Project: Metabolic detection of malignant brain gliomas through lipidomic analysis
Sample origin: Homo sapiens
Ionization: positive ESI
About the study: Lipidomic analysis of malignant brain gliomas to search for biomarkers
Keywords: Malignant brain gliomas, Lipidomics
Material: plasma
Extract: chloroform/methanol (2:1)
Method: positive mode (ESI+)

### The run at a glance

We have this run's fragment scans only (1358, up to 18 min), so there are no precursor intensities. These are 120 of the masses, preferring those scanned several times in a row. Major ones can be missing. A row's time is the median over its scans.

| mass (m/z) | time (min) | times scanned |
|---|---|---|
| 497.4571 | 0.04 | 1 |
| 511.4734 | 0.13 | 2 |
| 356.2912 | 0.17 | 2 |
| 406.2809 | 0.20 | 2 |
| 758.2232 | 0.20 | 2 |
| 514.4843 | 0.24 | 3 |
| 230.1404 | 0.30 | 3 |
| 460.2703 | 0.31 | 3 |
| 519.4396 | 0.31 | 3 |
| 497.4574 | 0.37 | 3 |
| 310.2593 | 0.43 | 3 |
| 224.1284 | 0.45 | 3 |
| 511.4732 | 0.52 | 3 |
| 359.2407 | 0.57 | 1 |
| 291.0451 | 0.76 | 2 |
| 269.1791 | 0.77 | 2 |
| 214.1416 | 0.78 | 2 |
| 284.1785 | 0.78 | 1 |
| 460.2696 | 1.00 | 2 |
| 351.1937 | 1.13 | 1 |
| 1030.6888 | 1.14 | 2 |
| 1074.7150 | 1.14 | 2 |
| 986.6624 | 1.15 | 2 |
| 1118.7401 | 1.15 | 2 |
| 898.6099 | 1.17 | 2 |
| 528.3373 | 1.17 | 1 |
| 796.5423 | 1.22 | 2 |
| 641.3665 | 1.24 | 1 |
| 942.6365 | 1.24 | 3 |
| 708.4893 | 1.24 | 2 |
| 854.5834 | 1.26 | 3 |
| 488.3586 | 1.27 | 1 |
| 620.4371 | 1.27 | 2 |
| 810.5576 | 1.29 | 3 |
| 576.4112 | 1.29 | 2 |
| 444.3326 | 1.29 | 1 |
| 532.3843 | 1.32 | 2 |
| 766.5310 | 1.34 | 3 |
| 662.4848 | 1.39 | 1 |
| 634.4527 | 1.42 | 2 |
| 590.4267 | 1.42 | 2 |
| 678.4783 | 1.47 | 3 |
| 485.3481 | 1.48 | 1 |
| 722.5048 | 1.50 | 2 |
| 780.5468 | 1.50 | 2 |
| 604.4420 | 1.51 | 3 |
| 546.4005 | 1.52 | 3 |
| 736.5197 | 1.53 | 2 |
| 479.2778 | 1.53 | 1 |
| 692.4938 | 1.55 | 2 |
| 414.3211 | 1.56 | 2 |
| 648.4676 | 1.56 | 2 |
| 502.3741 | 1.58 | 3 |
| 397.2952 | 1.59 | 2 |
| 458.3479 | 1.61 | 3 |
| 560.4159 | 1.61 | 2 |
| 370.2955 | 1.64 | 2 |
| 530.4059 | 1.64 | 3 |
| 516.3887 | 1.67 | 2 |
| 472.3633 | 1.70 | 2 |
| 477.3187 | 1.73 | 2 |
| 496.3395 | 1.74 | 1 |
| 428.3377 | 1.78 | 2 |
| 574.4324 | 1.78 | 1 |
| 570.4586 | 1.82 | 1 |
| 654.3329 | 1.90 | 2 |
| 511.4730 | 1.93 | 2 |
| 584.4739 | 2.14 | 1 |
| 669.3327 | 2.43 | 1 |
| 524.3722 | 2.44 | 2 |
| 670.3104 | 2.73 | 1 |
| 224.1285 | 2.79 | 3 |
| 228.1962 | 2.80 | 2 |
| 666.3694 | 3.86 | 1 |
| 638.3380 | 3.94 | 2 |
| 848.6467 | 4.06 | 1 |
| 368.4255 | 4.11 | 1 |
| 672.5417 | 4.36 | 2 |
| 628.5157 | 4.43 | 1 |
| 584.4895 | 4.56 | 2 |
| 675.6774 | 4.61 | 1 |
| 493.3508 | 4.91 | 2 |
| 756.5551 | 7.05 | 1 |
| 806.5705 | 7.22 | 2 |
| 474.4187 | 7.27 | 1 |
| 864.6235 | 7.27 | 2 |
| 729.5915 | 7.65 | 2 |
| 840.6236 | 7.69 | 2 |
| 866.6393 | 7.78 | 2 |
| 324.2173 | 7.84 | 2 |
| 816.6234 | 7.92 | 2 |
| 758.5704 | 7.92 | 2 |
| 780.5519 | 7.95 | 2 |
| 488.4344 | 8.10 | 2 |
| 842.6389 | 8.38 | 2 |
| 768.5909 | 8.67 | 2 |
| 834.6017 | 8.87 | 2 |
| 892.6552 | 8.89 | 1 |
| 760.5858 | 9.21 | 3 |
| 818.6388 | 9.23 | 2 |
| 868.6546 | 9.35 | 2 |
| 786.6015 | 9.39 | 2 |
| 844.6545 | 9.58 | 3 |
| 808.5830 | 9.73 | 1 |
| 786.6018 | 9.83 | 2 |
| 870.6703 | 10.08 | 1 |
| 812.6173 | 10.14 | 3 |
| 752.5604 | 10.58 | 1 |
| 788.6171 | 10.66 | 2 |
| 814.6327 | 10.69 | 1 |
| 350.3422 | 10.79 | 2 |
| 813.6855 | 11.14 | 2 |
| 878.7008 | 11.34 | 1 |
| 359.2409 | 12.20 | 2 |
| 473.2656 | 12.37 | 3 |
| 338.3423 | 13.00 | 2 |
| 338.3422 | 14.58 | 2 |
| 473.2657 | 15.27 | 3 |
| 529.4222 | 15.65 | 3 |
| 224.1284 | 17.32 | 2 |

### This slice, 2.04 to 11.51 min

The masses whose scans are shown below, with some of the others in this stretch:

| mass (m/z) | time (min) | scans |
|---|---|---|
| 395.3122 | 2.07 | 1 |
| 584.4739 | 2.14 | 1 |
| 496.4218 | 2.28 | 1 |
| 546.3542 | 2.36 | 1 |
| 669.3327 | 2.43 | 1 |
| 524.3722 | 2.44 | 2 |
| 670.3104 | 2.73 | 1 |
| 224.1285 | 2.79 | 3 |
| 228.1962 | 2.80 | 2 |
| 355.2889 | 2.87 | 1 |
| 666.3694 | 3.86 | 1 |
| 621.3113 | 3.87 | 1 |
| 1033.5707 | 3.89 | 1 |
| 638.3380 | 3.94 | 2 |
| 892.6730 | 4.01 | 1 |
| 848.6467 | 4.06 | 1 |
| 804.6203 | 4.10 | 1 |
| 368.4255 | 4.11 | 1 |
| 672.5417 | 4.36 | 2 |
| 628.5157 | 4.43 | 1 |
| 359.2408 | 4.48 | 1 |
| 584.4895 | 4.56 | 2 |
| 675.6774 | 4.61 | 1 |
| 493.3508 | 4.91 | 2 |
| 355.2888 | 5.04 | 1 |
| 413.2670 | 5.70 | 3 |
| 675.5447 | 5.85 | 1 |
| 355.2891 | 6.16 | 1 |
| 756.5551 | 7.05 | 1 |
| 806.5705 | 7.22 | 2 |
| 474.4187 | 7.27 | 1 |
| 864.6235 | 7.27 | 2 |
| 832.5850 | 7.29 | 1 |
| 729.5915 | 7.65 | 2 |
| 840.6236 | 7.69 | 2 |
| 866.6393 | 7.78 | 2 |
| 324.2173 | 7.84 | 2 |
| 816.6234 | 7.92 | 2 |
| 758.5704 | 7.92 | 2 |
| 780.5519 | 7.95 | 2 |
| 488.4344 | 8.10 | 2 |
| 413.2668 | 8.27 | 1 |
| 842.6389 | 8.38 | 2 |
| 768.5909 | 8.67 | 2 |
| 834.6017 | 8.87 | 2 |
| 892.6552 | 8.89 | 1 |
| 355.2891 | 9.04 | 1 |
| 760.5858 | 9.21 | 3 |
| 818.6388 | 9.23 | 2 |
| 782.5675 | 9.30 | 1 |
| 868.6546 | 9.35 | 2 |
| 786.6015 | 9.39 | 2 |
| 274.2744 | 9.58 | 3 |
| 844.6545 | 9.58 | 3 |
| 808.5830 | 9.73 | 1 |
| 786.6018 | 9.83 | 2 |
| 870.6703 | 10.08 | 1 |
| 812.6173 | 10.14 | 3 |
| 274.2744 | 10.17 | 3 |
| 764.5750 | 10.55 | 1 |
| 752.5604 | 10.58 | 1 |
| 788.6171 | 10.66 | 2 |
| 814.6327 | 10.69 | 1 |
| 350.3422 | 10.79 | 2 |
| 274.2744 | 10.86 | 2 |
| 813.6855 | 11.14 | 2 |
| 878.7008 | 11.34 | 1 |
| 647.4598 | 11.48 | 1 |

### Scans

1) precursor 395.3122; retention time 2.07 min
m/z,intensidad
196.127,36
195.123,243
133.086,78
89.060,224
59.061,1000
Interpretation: The ion is C19H43N2O6+. Another ion of the same compound would help confirm this.
Fragment ions:
  m/z 59.061 C2H7N2+
  m/z 89.060 C4H9O2+
  m/z 133.086 C6H13O3+
  m/z 195.123 C8H19O5+

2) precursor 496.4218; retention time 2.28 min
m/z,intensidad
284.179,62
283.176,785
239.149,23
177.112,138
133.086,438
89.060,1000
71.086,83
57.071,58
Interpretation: Likely formula C26H54O7 ([M+NH4]+, ion C26H58NO7+). Likely class: Organooxygen compounds.
Fragment ions:
  m/z 57.071 C4H9+
  m/z 71.086 C5H11+
  m/z 283.176 C12H27O7+

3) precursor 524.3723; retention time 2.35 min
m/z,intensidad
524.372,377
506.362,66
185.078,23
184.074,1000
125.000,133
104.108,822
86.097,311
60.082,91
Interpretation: [M+H]+ of LPC 18:0, C26H54NO7P (rule-based lipid annotation).
Fragment ions:
  m/z 60.082 C3H10N+
  m/z 86.097 C5H12N+
  m/z 104.108 C5H14NO+
  m/z 125.000 C2H6O4P+
  m/z 184.074 C5H15NO4P+
  m/z 506.362 C26H53NO6P+
  m/z 524.372 C26H55NO7P+ precursor

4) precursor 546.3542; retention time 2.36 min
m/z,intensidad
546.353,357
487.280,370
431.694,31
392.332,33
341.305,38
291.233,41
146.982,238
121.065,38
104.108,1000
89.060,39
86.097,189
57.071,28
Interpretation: Comes out with scan 3, and together they fit one molecule, C26H54NO7P, as [M+H]+ there and [M+Na]+ here. C26H54NO7P, seen as [M+Na]+: LPC 18:0. Branching and the place of the chain on the backbone are not determined.
Fragment ions:
  m/z 86.097 C5H12N+
  m/z 104.108 C5H14NO+
  m/z 121.065 C8H9O+
  m/z 146.982 C2H5NaO4P+
  m/z 291.233 C19H31O2+
  m/z 487.280 C23H45NaO7P+
  m/z 546.353 C26H54NNaO7P+ precursor

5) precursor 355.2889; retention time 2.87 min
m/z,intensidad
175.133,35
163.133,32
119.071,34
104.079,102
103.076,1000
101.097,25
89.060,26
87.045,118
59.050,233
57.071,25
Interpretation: Likely formula C17H36O6 ([M+NH4]+, ion C17H40NO6+). The selected precursor is its M+1 isotope peak.

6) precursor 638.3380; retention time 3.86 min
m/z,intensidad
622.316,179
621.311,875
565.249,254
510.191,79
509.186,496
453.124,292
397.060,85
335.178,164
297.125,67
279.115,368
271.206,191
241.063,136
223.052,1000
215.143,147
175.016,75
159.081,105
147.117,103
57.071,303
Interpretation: Tentatively CC(C)(C)c1ccc(OP2OCC3(CO2)COP(=O)(Oc2ccc(C(C)(C)C)cc2C(C)(C)C)OC3)c(C(C)(C)C)c1 (C33H50O7P2, [M+NH4]+).
Fragment ions:
  m/z 57.071 C4H9+
  m/z 147.117 C11H15+
  m/z 159.081 C11H11O+
  m/z 175.016 C6H8O4P+
  m/z 215.143 C15H19O+
  m/z 223.052 C11H12O3P+
  m/z 271.206 C19H27O+
  m/z 279.115 C15H20O3P+
  m/z 453.124 C21H27O7P2+
  m/z 509.186 C25H35O7P2+
  m/z 565.249 C29H43O7P2+
  m/z 621.311 C33H51O7P2+
Possible structures for C33H50O7P2 [M+NH4]+ (probability):
  CC(C)(C)c1ccc(OP2OCC3(CO2)COP(=O)(Oc2ccc(C(C)(C)C)cc2C(C)(C)C)OC3)c(C(C)(C)C)c1, p=0.55
  not listed, p=0.45

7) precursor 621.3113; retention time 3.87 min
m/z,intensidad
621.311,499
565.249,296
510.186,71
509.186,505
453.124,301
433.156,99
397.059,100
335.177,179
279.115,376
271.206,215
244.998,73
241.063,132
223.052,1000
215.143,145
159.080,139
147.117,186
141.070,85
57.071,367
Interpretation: Elutes with scan 6, and together they fit one molecule, C33H50O7P2, as [M+NH4]+ there and [M+H]+ here. The ion is then C33H51O7P2+.
Fragment ions:
  m/z 57.071 C4H9+
  m/z 141.070 C11H9+
  m/z 147.117 C11H15+
  m/z 159.080 C11H11O+
  m/z 215.143 C15H19O+
  m/z 223.052 C11H12O3P+
  m/z 241.063 C11H14O4P+
  m/z 279.115 C15H20O3P+
  m/z 335.177 C12H33O6P2+
  m/z 453.124 C21H27O7P2+
  m/z 509.186 C25H35O7P2+
  m/z 621.311 C33H51O7P2+ precursor

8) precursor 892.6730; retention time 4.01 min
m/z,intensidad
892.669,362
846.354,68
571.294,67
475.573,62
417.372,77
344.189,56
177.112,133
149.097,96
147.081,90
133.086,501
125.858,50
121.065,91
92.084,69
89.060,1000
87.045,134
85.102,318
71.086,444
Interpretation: Likely formula C48H90O13 ([M+NH4]+, ion C48H94NO13+).
Fragment ions:
  m/z 71.086 C5H11+
  m/z 85.102 C6H13+
  m/z 87.045 C4H7O2+
  m/z 121.065 C8H9O+
  m/z 147.081 C10H11O+
  m/z 149.097 C10H13O+
  m/z 892.669 C48H94NO13+ precursor

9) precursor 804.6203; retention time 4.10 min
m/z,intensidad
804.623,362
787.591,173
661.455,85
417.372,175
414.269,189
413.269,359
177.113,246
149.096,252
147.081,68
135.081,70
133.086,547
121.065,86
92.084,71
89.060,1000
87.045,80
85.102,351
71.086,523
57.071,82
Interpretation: Likely formula C44H82O11 ([M+NH4]+, ion C44H86NO11+). Likely class: Phenol ethers.
Fragment ions:
  m/z 57.071 C4H9+
  m/z 71.086 C5H11+
  m/z 85.102 C6H13+
  m/z 87.045 C4H7O2+
  m/z 121.065 C8H9O+
  m/z 135.081 C9H11O+
  m/z 147.081 C10H11O+
  m/z 149.096 C10H13O+
  m/z 413.269 C26H37O4+
  m/z 661.455 C35H65O11+
  m/z 804.623 C44H86NO11+ precursor
Possible structures for C44H82O11 [M+NH4]+ (probability):
  CCCCCCCCCCCCCCCCCCc1ccc(OCCOCCOCCOCCOCCOCCOCCOCCOCCOCCO)cc1, p=0.44
  not listed, p=0.56

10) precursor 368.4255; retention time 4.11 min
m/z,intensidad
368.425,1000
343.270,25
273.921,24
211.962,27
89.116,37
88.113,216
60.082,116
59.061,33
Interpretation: The ion is C25H54N+. Likely class: Organonitrogen compounds.
Fragment ions:
  m/z 60.082 C3H10N+
  m/z 88.113 C5H14N+
  m/z 368.425 C25H54N+ precursor
Possible structures for C25H54N [M]+ (probability):
  docosyl(trimethyl)azanium, CCCCCCCCCCCCCCCCCCCCCC[N+](C)(C)C, p=0.14
  diethyl-icosyl-methylazanium, CCCCCCCCCCCCCCCCCCCC[N+](C)(CC)CC, p=0.05
  not listed, p=0.81

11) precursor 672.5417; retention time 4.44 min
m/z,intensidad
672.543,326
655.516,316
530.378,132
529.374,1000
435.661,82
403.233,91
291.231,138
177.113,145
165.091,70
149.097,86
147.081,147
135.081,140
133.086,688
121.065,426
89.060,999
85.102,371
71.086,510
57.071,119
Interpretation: The ion is C38H74NO8+.
Fragment ions:
  m/z 57.071 C4H9+
  m/z 71.086 C5H11+
  m/z 85.102 C6H13+
  m/z 121.065 C8H9O+
  m/z 135.081 C9H11O+
  m/z 147.081 C10H11O+
  m/z 149.097 C10H13O+
  m/z 403.233 C20H35O8+
  m/z 529.374 C29H53O8+
  m/z 655.516 C38H71O8+
  m/z 672.543 C38H74NO8+ precursor

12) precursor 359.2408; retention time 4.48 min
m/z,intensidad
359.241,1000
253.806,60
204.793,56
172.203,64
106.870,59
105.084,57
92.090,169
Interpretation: The ion is C17H36NaO6+. Another ion of the same compound would help confirm this.

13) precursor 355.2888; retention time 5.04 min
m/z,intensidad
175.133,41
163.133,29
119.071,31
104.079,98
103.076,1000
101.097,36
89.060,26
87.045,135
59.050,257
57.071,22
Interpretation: Likely formula C17H36O6 ([M+NH4]+, ion C17H40NO6+). The selected precursor is its M+1 isotope peak.

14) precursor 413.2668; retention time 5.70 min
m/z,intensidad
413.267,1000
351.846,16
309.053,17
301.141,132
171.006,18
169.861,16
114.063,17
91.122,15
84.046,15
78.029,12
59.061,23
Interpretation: [M+Na]+ of C24H38O4; a weak lead is Dioctyl Phthalate, CCCCCCCCOC(=O)c1ccccc1C(=O)OCCCCCCCC or something close to it. Likely class: Benzene and substituted derivatives.
Fragment ions:
  m/z 301.141 C16H22NaO4+
  m/z 413.267 C24H38NaO4+ precursor
Possible structures for C24H38O4 [M+Na]+ (probability):
  Dioctyl Phthalate, CCCCCCCCOC(=O)c1ccccc1C(=O)OCCCCCCCC, p=0.49
  Diisooctyl phthalate, CC(C)CCCCCOC(=O)c1ccccc1C(=O)OCCCCCC(C)C, p=0.07
  CCCCCCC(C)OC(=O)c1ccccc1C(=O)OC(C)CCCCCC, p=0.04
  not listed, p=0.40

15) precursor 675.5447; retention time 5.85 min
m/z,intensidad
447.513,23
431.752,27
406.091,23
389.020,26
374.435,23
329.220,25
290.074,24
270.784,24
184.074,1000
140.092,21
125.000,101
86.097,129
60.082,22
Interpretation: Lipid: SM 32:1;O2 (C37H75N2O6P, [M+H]+). Sum composition; the individual chains are not resolved.
Fragment ions:
  m/z 86.097 C5H12N+
  m/z 125.000 C2H6O4P+
  m/z 184.074 C5H15NO4P+

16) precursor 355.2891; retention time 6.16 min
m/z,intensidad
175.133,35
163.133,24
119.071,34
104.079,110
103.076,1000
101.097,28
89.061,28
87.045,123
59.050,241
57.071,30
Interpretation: Likely formula C17H36O6 ([M+NH4]+, ion C17H40NO6+). The selected precursor is its M+1 isotope peak.

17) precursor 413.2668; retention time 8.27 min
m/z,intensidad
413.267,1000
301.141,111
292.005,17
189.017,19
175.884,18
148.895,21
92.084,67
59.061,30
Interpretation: The ion is C24H38NaO4+.

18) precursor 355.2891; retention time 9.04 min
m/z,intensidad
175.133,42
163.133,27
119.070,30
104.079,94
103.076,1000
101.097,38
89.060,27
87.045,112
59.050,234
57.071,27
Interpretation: Likely formula C17H36O6 ([M+NH4]+, ion C17H40NO6+). The selected precursor is its M+1 isotope peak.

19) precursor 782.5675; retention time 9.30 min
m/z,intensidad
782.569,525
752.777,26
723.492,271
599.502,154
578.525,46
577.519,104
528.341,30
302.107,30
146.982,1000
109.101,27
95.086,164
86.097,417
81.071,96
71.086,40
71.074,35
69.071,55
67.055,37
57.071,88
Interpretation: Lipid PC 34:1 (C42H82NO8P, [M+Na]+); chains and positions are not fixed.
Fragment ions:
  m/z 57.071 C4H9+
  m/z 69.071 C5H9+
  m/z 81.071 C6H9+
  m/z 86.097 C5H12N+
  m/z 95.086 C7H11+
  m/z 146.982 C2H5NaO4P+
  m/z 577.519 C35H70NaO4+
  m/z 599.502 C37H68NaO4+
  m/z 782.569 C42H82NNaO8P+ precursor

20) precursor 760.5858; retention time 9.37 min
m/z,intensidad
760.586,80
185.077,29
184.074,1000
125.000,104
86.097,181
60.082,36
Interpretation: Elutes with scan 19, and the two masses fit one molecule, C42H82NO8P, as [M+Na]+ there and [M+H]+ here. Lipid: PC 34:1 (C42H82NO8P, [M+H]+).
Fragment ions:
  m/z 86.097 C5H12N+
  m/z 125.000 C2H6O4P+
  m/z 184.074 C5H15NO4P+
  m/z 760.586 C42H83NO8P+ precursor

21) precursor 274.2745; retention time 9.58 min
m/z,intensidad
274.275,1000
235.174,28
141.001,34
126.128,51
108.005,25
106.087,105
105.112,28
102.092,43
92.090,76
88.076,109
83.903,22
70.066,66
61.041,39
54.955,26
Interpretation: The ion is C16H36NO2+.
Fragment ions:
  m/z 70.066 C4H8N+
  m/z 88.076 C4H10NO+
  m/z 102.092 C5H12NO+
  m/z 106.087 C4H12NO2+
  m/z 126.128 C8H16N+
  m/z 274.275 C16H36NO2+ precursor

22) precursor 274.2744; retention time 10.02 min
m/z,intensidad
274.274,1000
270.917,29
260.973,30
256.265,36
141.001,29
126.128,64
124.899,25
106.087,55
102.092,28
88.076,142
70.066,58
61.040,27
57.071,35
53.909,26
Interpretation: Formula C16H35NO2, ion [M+H]+. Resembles Lauryldiethanolamine (CCCCCCCCCCCCN(CCO)CCO) but not peak for peak; possibly an isomer. Chain isomers are possible.
Fragment ions:
  m/z 57.071 C4H9+
  m/z 70.066 C4H8N+
  m/z 88.076 C4H10NO+
  m/z 102.092 C5H12NO+
  m/z 106.087 C4H12NO2+
  m/z 256.265 C16H34NO+
  m/z 274.274 C16H36NO2+ precursor

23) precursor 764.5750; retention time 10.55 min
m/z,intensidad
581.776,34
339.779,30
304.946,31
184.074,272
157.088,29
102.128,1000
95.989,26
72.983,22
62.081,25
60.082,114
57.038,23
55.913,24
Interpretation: Low-mass fragments fit 102.128 C6H16N+, 60.082 C3H10N+.

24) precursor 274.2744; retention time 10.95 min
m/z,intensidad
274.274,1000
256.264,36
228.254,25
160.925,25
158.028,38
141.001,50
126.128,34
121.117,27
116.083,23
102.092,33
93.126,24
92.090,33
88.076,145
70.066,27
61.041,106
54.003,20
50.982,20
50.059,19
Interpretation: The ion is C16H36NO2+.

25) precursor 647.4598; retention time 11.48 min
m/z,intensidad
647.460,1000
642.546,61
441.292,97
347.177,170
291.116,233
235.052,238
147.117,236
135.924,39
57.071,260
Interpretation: Likely formula C42H63O3P ([M+H]+, ion C42H64O3P+).
Fragment ions:
  m/z 57.071 C4H9+
  m/z 147.117 C11H15+
  m/z 235.052 C12H12O3P+
  m/z 291.116 C16H20O3P+
  m/z 647.460 C42H64O3P+ precursor

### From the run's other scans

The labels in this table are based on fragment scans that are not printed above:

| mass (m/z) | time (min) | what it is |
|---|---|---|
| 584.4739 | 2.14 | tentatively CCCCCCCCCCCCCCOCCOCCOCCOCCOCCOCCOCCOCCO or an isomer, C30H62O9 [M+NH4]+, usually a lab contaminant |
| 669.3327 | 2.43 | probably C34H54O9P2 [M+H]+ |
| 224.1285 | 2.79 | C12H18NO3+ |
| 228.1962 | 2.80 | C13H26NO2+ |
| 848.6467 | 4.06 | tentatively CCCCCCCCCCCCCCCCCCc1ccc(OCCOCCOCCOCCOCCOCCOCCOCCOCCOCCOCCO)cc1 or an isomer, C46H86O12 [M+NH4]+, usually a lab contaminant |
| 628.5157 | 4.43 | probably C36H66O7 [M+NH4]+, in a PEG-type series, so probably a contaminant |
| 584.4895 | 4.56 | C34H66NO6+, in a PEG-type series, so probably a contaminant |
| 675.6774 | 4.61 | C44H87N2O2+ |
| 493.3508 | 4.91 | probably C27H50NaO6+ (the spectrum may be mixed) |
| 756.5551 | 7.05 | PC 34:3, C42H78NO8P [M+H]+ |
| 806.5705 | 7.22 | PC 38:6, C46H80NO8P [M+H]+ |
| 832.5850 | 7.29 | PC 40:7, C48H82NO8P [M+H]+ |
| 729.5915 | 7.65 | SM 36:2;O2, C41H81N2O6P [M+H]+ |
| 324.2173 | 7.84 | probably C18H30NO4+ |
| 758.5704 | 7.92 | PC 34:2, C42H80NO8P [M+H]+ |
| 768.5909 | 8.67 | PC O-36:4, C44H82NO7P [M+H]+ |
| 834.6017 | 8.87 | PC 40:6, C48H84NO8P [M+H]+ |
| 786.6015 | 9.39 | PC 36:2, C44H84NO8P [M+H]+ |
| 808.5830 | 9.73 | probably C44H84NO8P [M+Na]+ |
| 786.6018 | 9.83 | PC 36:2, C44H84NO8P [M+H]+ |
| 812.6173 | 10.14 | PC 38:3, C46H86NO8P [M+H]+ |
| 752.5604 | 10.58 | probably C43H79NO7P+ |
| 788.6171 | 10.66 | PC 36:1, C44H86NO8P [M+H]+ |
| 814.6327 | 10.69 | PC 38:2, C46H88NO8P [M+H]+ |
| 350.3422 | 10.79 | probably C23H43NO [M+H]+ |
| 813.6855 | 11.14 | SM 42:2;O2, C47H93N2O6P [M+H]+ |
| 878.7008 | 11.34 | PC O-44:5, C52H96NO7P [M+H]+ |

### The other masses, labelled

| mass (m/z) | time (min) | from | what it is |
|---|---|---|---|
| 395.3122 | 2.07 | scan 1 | probably C19H43N2O6+ |
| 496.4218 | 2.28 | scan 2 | probably C26H54O7 [M+NH4]+, in a PEG-type series, so probably a contaminant |
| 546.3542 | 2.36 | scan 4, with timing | probably [M+Na]+ of the molecule that gives 524.3722 (LPC 18:0) |
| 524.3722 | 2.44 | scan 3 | LPC 18:0, C26H54NO7P [M+H]+ |
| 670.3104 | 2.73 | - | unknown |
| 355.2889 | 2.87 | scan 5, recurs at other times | perhaps an isotope peak of C17H40NO6+ (perhaps background, or a peak's tail) |
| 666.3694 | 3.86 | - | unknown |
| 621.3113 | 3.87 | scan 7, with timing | probably [M+H]+ of the molecule that gives 638.3380 (C33H50O7P2), usually a lab contaminant |
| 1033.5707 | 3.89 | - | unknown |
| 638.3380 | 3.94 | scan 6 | tentatively CC(C)(C)c1ccc(OP2OCC3(CO2)COP(=O)(Oc2ccc(C(C)(C)C)cc2C(C)(C)C)OC3)c(C(C)(C)C)c1, C33H50O7P2 [M+NH4]+, usually a lab contaminant |
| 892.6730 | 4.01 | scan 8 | probably C48H90O13 [M+NH4]+, in a PEG-type series, so probably a contaminant |
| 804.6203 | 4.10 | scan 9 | probably C44H82O11 [M+NH4]+, in a PEG-type series, so probably a contaminant |
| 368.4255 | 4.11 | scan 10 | C25H54N+ |
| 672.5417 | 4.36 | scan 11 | C38H74NO8+, in a PEG-type series, so probably a contaminant |
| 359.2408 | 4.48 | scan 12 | probably C17H36NaO6+ |
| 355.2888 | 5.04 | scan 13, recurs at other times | perhaps an isotope peak of C17H40NO6+ (perhaps background, or a peak's tail) |
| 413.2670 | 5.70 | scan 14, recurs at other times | tentatively Dioctyl Phthalate or an isomer, C24H38O4 [M+Na]+, usually a lab contaminant (perhaps background, or a peak's tail) |
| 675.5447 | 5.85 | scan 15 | SM 32:1;O2, C37H75N2O6P [M+H]+ |
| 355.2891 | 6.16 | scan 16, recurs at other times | perhaps an isotope peak of C17H40NO6+ (perhaps background, or a peak's tail) |
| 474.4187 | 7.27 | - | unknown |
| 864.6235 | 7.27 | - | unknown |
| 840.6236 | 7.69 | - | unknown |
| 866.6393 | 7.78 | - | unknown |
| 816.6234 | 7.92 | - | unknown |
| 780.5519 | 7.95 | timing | probably [M+Na]+ of the molecule that gives 758.5704 (PC 34:2) |
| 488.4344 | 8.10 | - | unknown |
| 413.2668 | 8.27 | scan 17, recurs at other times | probably C24H38NaO4+ (perhaps background, or a peak's tail) |
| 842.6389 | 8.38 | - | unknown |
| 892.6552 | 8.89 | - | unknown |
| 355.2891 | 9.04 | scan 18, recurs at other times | perhaps an isotope peak of C17H40NO6+ (perhaps background, or a peak's tail) |
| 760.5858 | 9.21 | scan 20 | PC 34:1, C42H82NO8P [M+H]+ |
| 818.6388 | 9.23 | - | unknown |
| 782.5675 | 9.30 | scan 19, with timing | probably [M+Na]+ of the molecule that gives 760.5858 (PC 34:1) |
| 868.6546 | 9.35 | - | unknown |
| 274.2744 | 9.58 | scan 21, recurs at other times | C16H36NO2+ (perhaps background, or a peak's tail) |
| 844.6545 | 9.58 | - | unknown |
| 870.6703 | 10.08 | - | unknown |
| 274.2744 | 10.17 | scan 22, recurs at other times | tentatively Lauryldiethanolamine or an isomer, C16H35NO2 [M+H]+, usually a lab contaminant (perhaps background, or a peak's tail) |
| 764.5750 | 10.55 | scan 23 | unknown |
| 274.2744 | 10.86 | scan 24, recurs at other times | probably C16H36NO2+ (perhaps background, or a peak's tail) |
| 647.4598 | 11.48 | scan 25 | probably C42H63O3P [M+H]+ |

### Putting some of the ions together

- At 2.44 min, 2 masses probably come from one molecule, LPC 18:0 (C26H54NO7P): 524.3722 [M+H]+ and 546.3542 [M+Na]+.
- At 3.94 min, 2 masses probably come from one molecule, tentatively CC(C)(C)c1ccc(OP2OCC3(CO2)COP(=O)(Oc2ccc(C(C)(C)C)cc2C(C)(C)C)OC3)c(C(C)(C)C)c1 (C33H50O7P2), usually a lab contaminant: 638.3380 [M+NH4]+ and 621.3113 [M+H]+.
- At 7.92 min, 2 masses probably come from one molecule, PC 34:2 (C42H80NO8P): 758.5704 [M+H]+ and 780.5519 [M+Na]+.
- At 9.21 min, 2 masses probably come from one molecule, PC 34:1 (C42H82NO8P): 760.5858 [M+H]+ and 782.5675 [M+Na]+.